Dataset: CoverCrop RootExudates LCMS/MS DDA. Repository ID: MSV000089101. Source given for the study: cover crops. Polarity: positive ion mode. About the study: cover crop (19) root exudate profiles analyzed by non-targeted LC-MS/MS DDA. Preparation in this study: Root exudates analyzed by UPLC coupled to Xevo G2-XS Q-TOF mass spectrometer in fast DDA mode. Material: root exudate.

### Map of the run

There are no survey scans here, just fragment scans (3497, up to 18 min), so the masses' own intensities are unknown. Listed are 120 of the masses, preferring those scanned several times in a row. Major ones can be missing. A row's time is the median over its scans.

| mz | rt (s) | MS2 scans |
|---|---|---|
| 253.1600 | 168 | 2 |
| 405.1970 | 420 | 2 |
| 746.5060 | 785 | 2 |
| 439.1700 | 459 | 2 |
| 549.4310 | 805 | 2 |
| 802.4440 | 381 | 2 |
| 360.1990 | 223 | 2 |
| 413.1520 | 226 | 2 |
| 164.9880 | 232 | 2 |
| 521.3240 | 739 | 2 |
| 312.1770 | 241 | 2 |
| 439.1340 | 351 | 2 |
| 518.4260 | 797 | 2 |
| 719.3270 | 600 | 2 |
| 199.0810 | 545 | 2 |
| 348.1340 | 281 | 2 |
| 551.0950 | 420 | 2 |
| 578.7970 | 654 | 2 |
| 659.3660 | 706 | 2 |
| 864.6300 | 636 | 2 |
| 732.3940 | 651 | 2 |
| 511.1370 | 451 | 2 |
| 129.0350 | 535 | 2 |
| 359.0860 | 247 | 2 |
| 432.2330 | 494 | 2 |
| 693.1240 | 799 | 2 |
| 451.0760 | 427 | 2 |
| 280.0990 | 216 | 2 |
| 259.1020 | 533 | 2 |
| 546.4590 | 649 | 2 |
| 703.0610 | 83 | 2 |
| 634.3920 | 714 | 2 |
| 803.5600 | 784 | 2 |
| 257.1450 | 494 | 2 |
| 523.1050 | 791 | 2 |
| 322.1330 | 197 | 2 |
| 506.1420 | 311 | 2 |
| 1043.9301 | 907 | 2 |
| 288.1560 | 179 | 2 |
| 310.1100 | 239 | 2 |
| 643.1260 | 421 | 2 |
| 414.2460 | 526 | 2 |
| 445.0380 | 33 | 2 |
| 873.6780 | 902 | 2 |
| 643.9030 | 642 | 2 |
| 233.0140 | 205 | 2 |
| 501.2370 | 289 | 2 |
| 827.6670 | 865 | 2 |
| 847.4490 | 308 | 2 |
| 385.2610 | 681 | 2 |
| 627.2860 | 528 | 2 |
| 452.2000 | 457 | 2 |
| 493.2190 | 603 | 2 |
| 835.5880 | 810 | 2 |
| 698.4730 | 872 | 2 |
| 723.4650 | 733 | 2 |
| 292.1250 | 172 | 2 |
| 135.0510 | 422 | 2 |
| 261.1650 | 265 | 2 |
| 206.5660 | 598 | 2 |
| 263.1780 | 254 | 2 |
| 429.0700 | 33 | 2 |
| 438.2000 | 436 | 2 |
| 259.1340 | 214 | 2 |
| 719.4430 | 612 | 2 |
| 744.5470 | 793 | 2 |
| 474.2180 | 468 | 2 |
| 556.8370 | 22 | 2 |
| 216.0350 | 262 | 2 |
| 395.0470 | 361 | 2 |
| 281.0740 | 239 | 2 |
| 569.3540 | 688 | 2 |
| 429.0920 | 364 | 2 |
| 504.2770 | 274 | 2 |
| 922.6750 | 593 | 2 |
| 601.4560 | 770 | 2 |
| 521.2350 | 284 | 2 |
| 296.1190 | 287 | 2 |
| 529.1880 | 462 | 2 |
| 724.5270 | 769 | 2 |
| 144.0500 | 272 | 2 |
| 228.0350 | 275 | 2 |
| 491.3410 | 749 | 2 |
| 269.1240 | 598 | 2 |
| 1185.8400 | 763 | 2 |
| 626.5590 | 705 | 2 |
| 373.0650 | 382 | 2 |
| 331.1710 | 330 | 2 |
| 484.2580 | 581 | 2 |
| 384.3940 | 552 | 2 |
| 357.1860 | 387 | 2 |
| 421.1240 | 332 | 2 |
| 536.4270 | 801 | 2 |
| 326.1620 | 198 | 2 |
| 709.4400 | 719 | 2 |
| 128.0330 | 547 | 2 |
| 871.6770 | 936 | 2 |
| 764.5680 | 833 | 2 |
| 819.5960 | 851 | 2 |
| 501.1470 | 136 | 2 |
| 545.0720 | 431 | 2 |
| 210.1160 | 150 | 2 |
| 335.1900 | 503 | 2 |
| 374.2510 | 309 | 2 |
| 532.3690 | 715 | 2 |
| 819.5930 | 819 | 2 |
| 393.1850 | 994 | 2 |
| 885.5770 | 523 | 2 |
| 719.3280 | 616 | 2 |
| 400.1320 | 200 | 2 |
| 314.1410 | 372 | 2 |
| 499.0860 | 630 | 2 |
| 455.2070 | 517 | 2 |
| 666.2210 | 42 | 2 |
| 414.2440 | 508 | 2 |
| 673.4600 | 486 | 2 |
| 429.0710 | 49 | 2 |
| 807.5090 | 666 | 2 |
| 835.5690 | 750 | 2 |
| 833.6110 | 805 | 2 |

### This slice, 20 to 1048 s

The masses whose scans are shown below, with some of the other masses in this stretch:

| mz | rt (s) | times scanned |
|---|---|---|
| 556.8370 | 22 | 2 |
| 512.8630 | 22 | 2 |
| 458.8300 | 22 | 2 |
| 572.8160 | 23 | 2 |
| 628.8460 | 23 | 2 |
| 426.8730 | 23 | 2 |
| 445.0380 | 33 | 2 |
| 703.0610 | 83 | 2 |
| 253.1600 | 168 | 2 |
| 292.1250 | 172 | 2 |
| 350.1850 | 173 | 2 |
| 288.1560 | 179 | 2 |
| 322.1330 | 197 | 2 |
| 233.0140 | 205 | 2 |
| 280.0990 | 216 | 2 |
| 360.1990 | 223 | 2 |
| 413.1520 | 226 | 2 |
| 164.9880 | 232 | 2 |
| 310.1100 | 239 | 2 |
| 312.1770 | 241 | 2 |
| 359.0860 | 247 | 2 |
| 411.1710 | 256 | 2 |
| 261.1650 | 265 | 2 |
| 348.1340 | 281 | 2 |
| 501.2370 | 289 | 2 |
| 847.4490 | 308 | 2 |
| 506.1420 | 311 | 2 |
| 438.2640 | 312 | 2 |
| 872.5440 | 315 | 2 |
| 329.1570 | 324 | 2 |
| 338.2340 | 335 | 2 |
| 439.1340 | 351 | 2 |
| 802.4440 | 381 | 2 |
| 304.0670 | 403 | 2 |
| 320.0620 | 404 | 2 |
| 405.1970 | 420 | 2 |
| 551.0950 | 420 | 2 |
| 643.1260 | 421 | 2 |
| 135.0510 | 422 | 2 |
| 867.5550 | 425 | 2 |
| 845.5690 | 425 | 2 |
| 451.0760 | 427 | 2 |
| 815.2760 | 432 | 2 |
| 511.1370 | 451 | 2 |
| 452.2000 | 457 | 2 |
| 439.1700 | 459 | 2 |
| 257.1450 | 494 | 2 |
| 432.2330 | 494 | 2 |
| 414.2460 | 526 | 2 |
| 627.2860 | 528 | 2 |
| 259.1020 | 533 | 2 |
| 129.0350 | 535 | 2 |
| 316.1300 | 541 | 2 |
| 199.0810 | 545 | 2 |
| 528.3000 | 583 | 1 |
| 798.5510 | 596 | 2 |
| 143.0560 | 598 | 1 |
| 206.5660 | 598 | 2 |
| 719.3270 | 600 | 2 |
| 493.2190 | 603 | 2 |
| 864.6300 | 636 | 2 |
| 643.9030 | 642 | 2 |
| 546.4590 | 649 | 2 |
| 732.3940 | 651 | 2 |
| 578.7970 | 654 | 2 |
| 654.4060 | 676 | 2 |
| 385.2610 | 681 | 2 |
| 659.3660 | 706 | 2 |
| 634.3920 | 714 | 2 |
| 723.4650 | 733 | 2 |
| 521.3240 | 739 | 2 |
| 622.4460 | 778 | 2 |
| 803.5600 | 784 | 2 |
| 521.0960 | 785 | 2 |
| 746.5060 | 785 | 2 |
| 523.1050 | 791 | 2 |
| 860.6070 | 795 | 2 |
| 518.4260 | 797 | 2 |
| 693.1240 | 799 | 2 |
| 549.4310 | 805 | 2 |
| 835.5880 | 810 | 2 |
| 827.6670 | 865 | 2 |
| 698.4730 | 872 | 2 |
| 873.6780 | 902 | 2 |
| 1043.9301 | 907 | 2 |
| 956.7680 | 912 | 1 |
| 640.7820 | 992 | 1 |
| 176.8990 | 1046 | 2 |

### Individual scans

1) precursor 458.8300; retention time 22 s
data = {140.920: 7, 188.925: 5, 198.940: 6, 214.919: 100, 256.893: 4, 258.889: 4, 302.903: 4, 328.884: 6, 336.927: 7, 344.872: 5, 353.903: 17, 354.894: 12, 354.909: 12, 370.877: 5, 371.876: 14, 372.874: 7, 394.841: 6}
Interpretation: Likely inorganic or metal-containing ion.

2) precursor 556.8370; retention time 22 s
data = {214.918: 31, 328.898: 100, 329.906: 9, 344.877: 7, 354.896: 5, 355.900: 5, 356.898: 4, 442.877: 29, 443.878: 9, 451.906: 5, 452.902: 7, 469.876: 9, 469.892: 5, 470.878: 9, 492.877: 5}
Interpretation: Likely inorganic or metal-containing ion.

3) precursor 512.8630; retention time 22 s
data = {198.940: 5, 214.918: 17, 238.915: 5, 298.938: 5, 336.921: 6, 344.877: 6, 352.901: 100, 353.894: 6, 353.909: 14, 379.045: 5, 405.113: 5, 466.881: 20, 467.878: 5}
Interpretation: Likely inorganic or metal-containing ion.

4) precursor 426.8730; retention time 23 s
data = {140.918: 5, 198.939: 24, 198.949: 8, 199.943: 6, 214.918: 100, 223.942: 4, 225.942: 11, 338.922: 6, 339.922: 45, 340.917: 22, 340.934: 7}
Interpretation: Likely inorganic or metal-containing ion.

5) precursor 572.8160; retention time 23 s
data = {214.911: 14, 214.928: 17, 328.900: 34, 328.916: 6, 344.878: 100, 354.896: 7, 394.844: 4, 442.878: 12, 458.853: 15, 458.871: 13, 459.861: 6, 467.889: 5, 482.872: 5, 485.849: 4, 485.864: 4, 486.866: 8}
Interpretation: Likely inorganic or metal-containing ion.

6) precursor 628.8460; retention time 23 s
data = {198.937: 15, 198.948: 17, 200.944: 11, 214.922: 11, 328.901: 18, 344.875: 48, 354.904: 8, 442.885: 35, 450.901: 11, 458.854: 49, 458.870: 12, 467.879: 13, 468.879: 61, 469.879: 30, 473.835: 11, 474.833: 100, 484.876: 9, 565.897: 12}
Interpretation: Likely inorganic or metal-containing ion.

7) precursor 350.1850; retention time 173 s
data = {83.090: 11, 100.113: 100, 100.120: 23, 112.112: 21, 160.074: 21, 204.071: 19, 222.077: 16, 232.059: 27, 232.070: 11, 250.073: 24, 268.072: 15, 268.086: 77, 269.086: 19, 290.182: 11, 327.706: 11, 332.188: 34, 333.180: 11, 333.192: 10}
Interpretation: Tentative composition C21H24N3O2+. This scan alone may not settle the call. Some main peaks are unassigned, so the spectrum may be mixed.

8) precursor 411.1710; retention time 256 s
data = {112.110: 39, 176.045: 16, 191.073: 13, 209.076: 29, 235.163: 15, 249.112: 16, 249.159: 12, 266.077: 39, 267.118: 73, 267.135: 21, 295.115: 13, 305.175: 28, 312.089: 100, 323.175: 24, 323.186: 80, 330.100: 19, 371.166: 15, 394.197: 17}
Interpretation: Tentative composition C17H32ClN2O5S+.
Ranked candidates for C17H31ClN2O5S [M+H]+:
- Pirlimycin, CCC1CCNC(C(=O)NC(C(C)Cl)C2OC(SC)C(O)C(O)C2O)C1, p=0.46
- something else, p=0.54
Peaks:
- 191.073 C8H15O3S+
- 235.163 C10H23N2O4+
- 267.118 C12H24ClO2S+
- 323.175 C14H28ClN2O4+ (C3H4OS lost)
- 371.166 C16H32ClO5S+ (CN2 lost)

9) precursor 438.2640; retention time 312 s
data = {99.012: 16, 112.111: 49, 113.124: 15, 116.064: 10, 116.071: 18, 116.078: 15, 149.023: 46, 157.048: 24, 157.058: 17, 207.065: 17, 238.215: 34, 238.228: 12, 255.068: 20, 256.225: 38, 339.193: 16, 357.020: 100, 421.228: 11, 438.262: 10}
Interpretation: Tentative composition C27H36NO4+. This spectrum alone may not be enough to confirm it.
Peaks:
- 112.111 C7H14N+
- 116.071 C5H10NO2+
- 149.023 C8H5O3+
- 157.048 C7H9O4+
- 207.065 C11H11O4+
- 238.215 C15H28NO+
- 256.225 C15H30NO2+
- 339.193 C22H27O3+ (C5H9NO lost)
- 438.262 precursor

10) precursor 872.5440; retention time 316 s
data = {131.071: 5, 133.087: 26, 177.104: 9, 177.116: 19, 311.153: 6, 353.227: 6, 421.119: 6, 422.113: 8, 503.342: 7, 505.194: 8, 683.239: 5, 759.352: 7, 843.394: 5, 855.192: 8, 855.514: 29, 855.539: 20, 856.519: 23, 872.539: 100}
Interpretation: Tentative composition C38H82NO20+. This scan alone may not settle the call.
Peaks:
- 131.071 C6H11O3+
- 133.087 C6H13O3+
- 353.227 C27H29+
- 855.514 C38H79O20+ (NH3 lost)
- 856.519 C37H78NO20+ (CH4 lost)
- 872.539 precursor

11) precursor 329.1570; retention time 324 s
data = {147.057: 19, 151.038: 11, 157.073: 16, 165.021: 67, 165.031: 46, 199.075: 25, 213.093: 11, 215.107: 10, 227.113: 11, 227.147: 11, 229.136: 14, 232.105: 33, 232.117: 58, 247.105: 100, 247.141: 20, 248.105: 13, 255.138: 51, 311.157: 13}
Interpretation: Tentative composition C14H26NaO7+. This spectrum alone may not be enough to confirm it.

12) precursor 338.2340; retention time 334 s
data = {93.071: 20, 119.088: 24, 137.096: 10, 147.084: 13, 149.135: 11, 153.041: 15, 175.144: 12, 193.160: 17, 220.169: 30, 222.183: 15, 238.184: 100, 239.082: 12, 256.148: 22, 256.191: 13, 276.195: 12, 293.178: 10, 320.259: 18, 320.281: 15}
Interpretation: Tentative composition C19H32NO4+.

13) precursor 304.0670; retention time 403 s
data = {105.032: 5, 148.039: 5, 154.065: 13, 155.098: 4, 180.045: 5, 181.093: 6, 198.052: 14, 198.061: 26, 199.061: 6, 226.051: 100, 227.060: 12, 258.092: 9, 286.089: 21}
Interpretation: Likely metal adduct ion.

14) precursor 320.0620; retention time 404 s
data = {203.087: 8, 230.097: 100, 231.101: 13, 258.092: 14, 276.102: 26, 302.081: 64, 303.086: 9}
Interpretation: Likely metal adduct ion.

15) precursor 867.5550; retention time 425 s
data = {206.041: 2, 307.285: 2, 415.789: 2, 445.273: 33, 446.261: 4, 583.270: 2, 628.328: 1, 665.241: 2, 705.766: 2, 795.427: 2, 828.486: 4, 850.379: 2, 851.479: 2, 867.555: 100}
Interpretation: Tentative composition C40H84N4NaO10S2+. Another ion of the same compound would help confirm this.
Peaks:
- 583.270 C23H48N2NaO9S2+
- 867.555 precursor

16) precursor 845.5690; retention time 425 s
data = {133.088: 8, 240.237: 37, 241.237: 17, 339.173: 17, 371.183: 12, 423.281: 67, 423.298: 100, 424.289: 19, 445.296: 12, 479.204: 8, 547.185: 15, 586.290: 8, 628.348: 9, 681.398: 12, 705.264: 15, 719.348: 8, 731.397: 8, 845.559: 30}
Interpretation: Tentative composition C40H85N4O10S2+. This scan alone may not settle the call.
Peaks:
- 241.237 C13H29N4+

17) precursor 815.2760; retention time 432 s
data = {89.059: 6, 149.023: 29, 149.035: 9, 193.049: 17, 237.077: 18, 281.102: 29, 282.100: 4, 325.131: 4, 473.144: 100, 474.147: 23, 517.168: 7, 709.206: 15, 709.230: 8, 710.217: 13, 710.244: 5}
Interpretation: Ion C40H47O18+, likely [M+H]+ of C40H46O18; structure open. Class: Benzene and substituted derivatives.
Ranked candidates for C40H46O18 [M+H]+:
- O=C(OCCOCCO)c1ccc(C(=O)OCCOCCOC(=O)c2ccc(C(=O)OCCOCCOC(=O)c3ccc(C(=O)OCCOCCO)cc3)cc2)cc1, p=0.18
- O=C(OCCOCCO)c1ccccc1C(=O)OCCOCCOC(=O)c1ccccc1C(=O)OCCOCCOC(=O)c1ccccc1C(=O)OCCOCCO (in silico), p=0.03
- something else, p=0.79
Peaks:
- 89.059 C4H9O2+
- 149.023 C8H5O3+
- 193.049 C10H9O4+
- 237.077 C12H13O5+
- 281.102 C14H17O6+
- 325.131 C16H21O7+
- 473.144 C24H25O10+
- 517.168 C26H29O11+
- 709.206 C36H37O15+
- 709.230 C33H41O17+

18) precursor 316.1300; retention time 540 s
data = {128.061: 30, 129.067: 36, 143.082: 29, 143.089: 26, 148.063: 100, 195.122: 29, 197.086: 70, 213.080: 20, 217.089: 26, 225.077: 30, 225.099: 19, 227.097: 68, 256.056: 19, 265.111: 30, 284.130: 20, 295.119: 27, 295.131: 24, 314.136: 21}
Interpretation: Tentative composition C16H18N3O4+. Some main peaks are unassigned, so the spectrum may be mixed.

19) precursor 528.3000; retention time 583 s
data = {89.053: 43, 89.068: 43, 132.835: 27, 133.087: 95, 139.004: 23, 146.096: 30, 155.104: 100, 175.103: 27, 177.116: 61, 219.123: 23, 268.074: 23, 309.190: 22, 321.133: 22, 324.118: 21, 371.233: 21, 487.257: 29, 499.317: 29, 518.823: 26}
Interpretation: Tentative composition C27H46NO7S+. This spectrum alone may not be enough to confirm it.
Peaks:
- 146.096 C10H12N+
- 219.123 C10H19O5+
- 321.133 C17H21O6+

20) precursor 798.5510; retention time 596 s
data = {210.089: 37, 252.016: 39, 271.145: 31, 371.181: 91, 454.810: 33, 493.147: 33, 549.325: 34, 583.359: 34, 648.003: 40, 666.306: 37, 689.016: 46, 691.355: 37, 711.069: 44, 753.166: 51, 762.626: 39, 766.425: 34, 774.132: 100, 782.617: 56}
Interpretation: Tentative composition C40H78NO14+. What was isolated is the M+2 isotope of that ion.

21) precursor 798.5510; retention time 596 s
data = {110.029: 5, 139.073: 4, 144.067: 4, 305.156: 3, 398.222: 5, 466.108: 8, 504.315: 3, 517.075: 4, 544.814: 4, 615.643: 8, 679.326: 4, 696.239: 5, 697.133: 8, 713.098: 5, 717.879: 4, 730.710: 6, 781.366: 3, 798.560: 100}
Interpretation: Tentative composition C40H78NO14+. What was isolated is the M+2 isotope of that ion.

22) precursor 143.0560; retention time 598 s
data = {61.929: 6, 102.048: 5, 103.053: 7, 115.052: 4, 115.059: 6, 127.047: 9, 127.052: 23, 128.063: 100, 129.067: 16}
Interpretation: Tentative composition C4H7N4O2+. Some main peaks are unassigned, so the spectrum may be mixed.

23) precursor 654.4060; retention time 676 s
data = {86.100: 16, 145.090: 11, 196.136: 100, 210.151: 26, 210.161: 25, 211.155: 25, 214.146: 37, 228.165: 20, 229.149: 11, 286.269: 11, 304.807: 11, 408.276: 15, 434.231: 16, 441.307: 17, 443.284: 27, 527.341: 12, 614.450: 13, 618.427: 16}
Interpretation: Tentative composition C32H56N5O9+. Some main peaks are unassigned, so the spectrum may be mixed.

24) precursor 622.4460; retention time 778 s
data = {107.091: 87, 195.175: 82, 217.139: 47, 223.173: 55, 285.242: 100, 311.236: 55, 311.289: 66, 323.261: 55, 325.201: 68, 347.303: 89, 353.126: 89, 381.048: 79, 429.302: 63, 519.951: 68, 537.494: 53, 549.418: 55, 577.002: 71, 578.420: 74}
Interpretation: Tentative composition C32H65NO8P+.
Peaks:
- 195.175 C13H23O+
- 285.242 C17H33O3+
- 325.201 C18H29O5+
- 578.420 C30H61NO7P+ (C2H4O lost)

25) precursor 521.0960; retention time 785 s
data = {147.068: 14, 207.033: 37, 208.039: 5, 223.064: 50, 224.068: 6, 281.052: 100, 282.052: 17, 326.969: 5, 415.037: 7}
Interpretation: Likely siloxane background ion.

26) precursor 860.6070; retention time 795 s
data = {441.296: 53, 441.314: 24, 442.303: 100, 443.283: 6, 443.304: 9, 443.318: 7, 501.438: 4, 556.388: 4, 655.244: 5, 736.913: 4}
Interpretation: Tentative composition C52H84NaO8+. What was isolated is the M+1 isotope of that ion.

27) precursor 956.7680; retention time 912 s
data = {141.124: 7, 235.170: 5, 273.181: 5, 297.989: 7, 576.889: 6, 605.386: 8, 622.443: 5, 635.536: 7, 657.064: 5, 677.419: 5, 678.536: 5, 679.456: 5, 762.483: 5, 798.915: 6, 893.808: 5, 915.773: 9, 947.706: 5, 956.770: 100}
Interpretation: Tentative composition C62H102NO6+.

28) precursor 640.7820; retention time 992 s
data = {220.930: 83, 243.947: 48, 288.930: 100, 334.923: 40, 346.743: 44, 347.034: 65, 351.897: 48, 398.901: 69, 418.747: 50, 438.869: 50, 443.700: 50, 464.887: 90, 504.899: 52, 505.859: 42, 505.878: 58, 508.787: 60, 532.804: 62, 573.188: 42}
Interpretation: Likely inorganic or metal-containing ion.

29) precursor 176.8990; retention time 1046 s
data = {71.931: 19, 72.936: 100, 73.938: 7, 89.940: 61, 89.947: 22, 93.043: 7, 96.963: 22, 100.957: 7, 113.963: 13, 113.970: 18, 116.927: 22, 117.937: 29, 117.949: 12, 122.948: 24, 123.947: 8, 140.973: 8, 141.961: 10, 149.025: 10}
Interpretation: Likely inorganic or metal-containing ion.

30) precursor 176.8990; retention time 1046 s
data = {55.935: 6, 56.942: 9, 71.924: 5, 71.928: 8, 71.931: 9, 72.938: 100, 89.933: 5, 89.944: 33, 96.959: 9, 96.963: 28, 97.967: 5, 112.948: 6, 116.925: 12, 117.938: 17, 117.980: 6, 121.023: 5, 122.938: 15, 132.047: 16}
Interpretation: Likely inorganic or metal-containing ion.

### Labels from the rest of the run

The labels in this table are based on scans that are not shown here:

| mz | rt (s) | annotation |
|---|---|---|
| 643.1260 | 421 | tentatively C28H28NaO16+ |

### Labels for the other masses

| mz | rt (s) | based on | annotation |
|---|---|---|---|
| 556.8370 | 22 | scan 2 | probably an inorganic or metal-containing ion |
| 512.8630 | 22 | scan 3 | probably an inorganic or metal-containing ion |
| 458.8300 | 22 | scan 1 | probably an inorganic or metal-containing ion |
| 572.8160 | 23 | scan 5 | probably an inorganic or metal-containing ion |
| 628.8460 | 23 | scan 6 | probably an inorganic or metal-containing ion |
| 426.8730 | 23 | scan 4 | probably an inorganic or metal-containing ion |
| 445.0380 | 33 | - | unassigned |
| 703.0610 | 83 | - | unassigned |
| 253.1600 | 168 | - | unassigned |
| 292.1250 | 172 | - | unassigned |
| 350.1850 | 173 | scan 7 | tentatively C21H24N3O2+ (the spectrum may be mixed) |
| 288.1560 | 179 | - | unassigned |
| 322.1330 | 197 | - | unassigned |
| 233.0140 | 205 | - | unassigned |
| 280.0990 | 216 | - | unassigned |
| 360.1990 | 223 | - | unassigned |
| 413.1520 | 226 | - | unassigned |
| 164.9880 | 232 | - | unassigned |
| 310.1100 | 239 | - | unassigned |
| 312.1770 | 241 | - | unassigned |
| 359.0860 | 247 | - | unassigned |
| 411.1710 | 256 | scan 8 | tentatively C17H32ClN2O5S+ |
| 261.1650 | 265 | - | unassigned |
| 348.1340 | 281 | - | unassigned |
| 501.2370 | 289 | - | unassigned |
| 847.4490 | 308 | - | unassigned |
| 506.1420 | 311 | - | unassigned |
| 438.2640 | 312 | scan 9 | tentatively C27H36NO4+ |
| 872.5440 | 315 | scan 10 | tentatively C38H82NO20+ |
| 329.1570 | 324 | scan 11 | tentatively C14H26NaO7+ |
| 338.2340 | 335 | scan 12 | tentatively C19H32NO4+ |
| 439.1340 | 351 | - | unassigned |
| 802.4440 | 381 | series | probably a PEG-type polymer or detergent, in a series 44.026 Da apart in neutral mass |
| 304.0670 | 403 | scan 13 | probably a metal adduct ion |
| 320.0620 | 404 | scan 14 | probably a metal adduct ion |
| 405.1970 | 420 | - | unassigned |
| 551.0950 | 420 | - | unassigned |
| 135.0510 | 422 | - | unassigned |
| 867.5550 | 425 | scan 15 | tentatively C40H84N4NaO10S2+ |
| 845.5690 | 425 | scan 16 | tentatively C40H85N4O10S2+ |
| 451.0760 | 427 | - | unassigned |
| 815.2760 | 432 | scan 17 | probably C40H46O18 [M+H]+ |
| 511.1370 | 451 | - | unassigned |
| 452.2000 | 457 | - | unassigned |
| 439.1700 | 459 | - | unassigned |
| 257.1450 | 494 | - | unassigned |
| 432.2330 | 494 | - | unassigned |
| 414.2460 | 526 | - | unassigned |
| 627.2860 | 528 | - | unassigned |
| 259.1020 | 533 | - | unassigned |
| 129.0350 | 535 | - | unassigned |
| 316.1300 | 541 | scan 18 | tentatively C16H18N3O4+ (the spectrum may be mixed) |
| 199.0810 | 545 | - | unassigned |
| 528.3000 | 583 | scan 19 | tentatively C27H46NO7S+ |
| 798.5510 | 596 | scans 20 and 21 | perhaps an isotope peak of C40H78NO14+ |
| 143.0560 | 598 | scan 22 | tentatively C4H7N4O2+ (the spectrum may be mixed) |
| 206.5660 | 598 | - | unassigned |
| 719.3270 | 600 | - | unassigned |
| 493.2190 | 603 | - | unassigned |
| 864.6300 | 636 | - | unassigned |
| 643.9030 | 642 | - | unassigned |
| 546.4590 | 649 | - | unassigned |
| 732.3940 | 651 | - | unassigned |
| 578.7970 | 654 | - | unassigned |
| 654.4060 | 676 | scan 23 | tentatively C32H56N5O9+ (the spectrum may be mixed) |
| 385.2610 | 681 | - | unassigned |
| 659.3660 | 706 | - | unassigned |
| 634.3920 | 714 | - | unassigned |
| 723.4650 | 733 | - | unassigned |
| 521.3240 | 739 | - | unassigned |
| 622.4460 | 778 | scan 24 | tentatively C32H65NO8P+ |
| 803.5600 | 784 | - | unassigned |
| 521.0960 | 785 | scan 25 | probably a siloxane background ion |
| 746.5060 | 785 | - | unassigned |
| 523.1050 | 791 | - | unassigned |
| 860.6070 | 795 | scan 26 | perhaps an isotope peak of C52H84NaO8+ |
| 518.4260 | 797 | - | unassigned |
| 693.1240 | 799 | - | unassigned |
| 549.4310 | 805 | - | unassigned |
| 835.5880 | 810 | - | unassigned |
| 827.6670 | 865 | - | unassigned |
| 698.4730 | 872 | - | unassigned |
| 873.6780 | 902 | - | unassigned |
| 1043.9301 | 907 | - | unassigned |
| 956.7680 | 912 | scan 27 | tentatively C62H102NO6+ |
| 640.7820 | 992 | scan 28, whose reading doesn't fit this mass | unassigned |
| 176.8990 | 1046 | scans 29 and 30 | probably an inorganic or metal-containing ion |